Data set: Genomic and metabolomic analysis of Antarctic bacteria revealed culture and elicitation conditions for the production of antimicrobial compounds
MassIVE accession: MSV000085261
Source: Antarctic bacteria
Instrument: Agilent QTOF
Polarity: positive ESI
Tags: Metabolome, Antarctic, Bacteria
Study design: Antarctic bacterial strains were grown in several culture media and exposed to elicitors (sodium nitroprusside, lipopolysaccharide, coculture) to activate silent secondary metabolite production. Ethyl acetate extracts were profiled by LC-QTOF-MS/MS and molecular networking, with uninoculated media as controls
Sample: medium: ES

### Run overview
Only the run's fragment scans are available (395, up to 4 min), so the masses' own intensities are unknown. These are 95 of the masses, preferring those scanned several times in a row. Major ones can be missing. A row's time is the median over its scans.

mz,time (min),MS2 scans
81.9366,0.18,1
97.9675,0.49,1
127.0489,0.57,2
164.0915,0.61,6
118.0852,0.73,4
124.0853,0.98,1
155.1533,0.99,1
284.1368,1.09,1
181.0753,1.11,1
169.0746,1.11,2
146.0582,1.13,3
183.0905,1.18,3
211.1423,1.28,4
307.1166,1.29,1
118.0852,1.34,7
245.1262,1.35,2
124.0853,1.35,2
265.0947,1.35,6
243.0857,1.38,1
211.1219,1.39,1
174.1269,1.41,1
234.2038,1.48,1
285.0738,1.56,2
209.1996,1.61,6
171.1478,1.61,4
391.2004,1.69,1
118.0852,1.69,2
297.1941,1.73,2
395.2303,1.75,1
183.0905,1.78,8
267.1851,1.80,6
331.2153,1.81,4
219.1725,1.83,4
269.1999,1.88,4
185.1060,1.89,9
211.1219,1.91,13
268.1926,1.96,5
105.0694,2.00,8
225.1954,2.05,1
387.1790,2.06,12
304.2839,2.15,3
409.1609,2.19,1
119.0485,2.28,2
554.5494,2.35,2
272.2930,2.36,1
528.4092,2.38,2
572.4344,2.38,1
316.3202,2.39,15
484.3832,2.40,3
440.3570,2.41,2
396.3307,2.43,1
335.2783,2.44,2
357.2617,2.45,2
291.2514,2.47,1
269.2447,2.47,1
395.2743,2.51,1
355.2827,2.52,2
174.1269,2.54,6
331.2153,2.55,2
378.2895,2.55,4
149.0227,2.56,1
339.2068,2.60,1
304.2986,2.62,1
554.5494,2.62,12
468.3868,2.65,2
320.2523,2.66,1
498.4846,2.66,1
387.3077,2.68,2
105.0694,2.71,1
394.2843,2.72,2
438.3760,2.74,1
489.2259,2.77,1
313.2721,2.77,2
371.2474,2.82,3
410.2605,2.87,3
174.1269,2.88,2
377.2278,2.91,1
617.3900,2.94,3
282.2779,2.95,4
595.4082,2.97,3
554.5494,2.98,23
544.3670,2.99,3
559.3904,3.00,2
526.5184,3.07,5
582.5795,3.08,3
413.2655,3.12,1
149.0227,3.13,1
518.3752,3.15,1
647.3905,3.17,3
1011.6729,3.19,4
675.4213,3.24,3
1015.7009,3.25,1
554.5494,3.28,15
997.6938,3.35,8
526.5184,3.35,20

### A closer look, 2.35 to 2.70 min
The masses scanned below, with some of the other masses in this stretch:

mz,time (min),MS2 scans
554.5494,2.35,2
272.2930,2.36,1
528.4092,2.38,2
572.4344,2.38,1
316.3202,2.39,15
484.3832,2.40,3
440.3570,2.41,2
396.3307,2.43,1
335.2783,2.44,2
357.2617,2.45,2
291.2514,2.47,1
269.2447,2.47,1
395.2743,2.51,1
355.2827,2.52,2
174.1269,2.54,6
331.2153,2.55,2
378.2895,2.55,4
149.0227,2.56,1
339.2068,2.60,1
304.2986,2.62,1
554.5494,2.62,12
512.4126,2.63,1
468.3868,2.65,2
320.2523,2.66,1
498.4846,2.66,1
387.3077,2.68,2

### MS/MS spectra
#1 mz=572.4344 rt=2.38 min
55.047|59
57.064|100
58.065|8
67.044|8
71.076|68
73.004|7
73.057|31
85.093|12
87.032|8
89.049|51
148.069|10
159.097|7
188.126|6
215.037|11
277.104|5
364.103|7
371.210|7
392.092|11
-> The ion is C28H62NO10+. A better scan would help confirm this. Much of the strong signal is not assigned to this ion.

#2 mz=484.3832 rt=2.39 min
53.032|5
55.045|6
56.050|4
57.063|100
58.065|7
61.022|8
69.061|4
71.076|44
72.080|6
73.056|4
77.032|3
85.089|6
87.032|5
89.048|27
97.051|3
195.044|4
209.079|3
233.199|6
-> Ion formula probably C24H54NO8+. A better scan would help confirm this. Much of the strong signal is not assigned to this ion.

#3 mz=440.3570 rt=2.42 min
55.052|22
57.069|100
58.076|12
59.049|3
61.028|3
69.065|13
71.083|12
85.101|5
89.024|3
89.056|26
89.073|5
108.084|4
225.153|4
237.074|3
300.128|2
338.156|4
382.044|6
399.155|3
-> [M+NH4]+ of C22H46O7; a weak lead is CCCCCCCCCCOCCOCCOCCOCCOCCOCCO or something close to it. A better scan would help confirm this. Estimated probability 0.65.

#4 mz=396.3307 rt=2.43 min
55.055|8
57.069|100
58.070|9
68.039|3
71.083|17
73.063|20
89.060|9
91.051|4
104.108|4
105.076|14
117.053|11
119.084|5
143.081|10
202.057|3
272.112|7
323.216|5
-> Ion C20H46NO6+, likely [M+NH4]+ of C20H42O6; structure open. A better scan would help confirm this. Estimated probability 0.71.
Chance of each structure for C20H42O6 [M+NH4]+: 2-[2-[2-[2-(2-decoxyethoxy)ethoxy]ethoxy]ethoxy]ethanol, CCCCCCCCCCOCCOCCOCCOCCOCCO (0.27); 2-[2-[12-[2-(2-hydroxyethoxy)ethoxy]dodecoxy]ethoxy]ethanol, OCCOCCOCCCCCCCCCCCCOCCOCCO (0.06); none of these (0.67)

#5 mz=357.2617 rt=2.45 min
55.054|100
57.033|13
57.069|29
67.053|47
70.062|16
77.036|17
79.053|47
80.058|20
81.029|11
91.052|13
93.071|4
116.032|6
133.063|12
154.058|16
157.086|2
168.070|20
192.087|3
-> Ion C20H37O5+, likely [M+H]+ of C20H36O5; structure open. Estimated probability 0.90.

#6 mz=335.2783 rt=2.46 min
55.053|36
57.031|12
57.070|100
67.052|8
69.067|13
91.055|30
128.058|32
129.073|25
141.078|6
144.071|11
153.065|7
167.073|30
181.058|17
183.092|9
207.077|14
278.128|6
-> Ion C18H39O5+, likely [M+H]+ of C18H38O5; structure open. A better scan would help confirm this. Estimated probability 0.92.
Chance of each structure for C18H38O5 [M+H]+: 2-[2-[2-(2-decoxyethoxy)ethoxy]ethoxy]ethanol, CCCCCCCCCCOCCOCCOCCOCCO (0.42); 2-[2-[2-[2-(3-methylnonoxy)ethoxy]ethoxy]ethoxy]ethanol, CCCCCCC(C)CCOCCOCCOCCOCCO (0.05); none of these (0.53)

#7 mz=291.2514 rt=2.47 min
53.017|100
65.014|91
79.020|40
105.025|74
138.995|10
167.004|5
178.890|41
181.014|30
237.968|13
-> Ion formula probably C16H35O4+. A better scan would help confirm this. Much of the strong signal is not assigned to this ion.

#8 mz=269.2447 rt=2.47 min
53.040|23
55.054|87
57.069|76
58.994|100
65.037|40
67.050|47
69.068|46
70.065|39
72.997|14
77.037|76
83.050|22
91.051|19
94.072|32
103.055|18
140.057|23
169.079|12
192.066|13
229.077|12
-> Low-mass fragments fit 69.068 C5H9+, 57.069 C4H9+, 55.054 C4H7+, 53.040 C4H5+. Formula: undetermined. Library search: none.

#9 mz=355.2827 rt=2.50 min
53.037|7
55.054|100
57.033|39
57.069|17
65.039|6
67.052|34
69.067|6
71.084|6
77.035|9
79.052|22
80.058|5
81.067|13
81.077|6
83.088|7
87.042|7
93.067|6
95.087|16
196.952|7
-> Ion formula probably C21H39O4+. A better scan would help confirm this. Estimated probability 0.79.

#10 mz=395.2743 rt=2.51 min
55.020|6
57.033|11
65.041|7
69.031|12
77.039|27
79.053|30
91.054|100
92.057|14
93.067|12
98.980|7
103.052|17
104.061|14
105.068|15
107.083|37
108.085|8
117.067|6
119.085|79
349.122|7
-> Ion C23H39O5+, likely [M+H]+ of C23H38O5; structure open. A better scan would help confirm this. Estimated probability 0.71.
Chance of each structure for C23H38O5 [M+H]+: Gemeprost, CCCCC(C)(C)C(O)C=CC1C(O)CC(=O)C1CCCCC=CC(=O)OC (0.18); none of these (0.82)

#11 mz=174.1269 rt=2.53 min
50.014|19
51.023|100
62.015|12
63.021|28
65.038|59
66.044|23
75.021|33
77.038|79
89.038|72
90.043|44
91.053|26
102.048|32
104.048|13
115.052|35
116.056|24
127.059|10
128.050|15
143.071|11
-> Fragment formulas: 89.038 C7H5+, 77.038 C6H5+, 51.023 C4H3+. Tentatively 2,2,4-Trimethyl-1,2-dihydroquinoline, CC1=CC(C)(C)Nc2ccccc21 (C12H15N, [M+H]+). Estimated probability 0.55.
Chance of each structure for C12H15N [M+H]+: 2,2,4-Trimethyl-1,2-dihydroquinoline, CC1=CC(C)(C)Nc2ccccc21 (0.55); none of these (0.45)

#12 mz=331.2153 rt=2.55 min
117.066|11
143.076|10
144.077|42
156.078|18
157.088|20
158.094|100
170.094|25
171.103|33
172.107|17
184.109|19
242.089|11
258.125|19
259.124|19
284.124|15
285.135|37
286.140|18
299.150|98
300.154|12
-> The ion is C23H27N2+. A better scan would help confirm this. Much of the strong signal is not assigned to this ion.

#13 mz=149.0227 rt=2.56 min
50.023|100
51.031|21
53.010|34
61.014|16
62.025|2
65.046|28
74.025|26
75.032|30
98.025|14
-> Ion formula probably C8H5O3+. Much of the strong signal is not assigned to this ion.

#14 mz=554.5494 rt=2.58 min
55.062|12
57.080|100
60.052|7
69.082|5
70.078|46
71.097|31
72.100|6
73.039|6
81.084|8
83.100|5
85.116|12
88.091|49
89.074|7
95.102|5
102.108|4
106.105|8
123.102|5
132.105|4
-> Ion formula probably C35H72NO3+. A better scan would help confirm this. Much of the strong signal is not assigned to this ion.

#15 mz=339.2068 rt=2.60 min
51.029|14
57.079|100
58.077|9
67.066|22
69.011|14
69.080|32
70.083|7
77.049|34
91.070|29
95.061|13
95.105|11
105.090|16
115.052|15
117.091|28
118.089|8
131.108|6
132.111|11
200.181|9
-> Ion formula probably C21H27N2O2+. A better scan would help confirm this. Much of the strong signal is not assigned to this ion.

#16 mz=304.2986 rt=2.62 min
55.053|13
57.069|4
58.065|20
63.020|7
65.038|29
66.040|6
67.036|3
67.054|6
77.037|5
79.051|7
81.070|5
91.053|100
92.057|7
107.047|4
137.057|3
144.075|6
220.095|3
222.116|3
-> Likely Benzododecinium, CCCCCCCCCCCC[N+](C)(C)Cc1ccccc1 or a close isomer (C21H38N, [M]+). Estimated probability 0.86. Class: Benzene and substituted derivatives.

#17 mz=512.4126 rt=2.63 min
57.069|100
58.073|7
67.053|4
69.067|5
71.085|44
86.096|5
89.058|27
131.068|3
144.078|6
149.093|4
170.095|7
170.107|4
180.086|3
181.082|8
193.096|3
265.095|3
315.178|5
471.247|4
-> Ion C26H58NO8+, likely [M+NH4]+ of C26H54O8; structure open. A better scan would help confirm this. Estimated probability 0.81.
Chance of each structure for C26H54O8 [M+NH4]+: Dodecylheptaglycol, CCCCCCCCCCCCOCCOCCOCCOCCOCCOCCOCCO (0.39); none of these (0.61)

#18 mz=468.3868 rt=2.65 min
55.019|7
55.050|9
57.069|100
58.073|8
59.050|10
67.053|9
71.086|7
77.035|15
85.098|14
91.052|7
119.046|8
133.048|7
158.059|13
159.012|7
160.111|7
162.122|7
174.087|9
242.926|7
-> Assigned product ions: 160.111 C11H14N+, 133.048 C5H9O4+, 67.053 C5H7+, 59.050 C3H7O+, 57.069 C4H9+, 55.019 C3H3O+. Ion formula probably C24H54NO7+. Estimated probability 0.58.
Chance of each structure for C24H50O7 [M+NH4]+: Hexaethylene glycol monododecyl ether, CCCCCCCCCCCCOCCOCCOCCOCCOCCOCCO (0.43); none of these (0.57)

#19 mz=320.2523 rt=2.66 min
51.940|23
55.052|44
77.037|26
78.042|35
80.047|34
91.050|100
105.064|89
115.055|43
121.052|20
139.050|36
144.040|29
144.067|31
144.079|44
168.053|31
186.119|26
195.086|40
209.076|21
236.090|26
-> Ion formula probably C18H35NNaO2+. This ion alone may not settle the call. Much of the strong signal is not assigned to this ion.

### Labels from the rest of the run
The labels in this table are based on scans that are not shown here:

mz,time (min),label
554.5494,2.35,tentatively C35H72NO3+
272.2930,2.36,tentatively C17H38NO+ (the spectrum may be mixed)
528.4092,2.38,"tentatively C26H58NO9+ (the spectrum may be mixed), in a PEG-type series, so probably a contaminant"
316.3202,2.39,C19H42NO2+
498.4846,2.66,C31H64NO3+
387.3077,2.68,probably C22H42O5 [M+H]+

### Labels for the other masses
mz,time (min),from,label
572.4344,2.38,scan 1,"probably C28H62NO10+ (the spectrum may be mixed), in a PEG-type series, so probably a contaminant"
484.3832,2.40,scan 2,"tentatively C24H54NO8+ (the spectrum may be mixed), in a PEG-type series, so probably a contaminant"
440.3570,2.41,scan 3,"tentatively CCCCCCCCCCOCCOCCOCCOCCOCCOCCO or an isomer, C22H46O7 [M+NH4]+, usually a lab contaminant"
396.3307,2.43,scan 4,"probably C20H42O6 [M+NH4]+, in a PEG-type series, so probably a contaminant"
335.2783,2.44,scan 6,probably C18H38O5 [M+H]+
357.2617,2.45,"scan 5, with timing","probably C20H36O5 [M+H]+, though it may just be [M+Na]+ of the molecule that gives 335.2783 (C18H38O5)"
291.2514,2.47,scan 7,tentatively C16H35O4+ (the spectrum may be mixed)
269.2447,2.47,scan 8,unassigned
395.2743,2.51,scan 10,probably C23H38O5 [M+H]+
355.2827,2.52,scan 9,tentatively C21H39O4+
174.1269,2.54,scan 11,"tentatively 2,2,4-Trimethyl-1,2-dihydroquinoline, C12H15N [M+H]+, usually a lab contaminant"
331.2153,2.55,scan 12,probably C23H27N2+ (the spectrum may be mixed)
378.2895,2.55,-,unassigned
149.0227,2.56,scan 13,tentatively C8H5O3+ (the spectrum may be mixed)
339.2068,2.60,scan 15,tentatively C21H27N2O2+ (the spectrum may be mixed)
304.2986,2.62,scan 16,"likely Benzododecinium or an isomer, C21H38N [M]+, usually a lab contaminant"
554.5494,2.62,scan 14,tentatively C35H72NO3+ (the spectrum may be mixed)
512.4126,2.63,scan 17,probably C26H54O8 [M+NH4]+
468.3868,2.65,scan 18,tentatively C24H54NO7+
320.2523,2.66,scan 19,tentatively C18H35NNaO2+ (the spectrum may be mixed)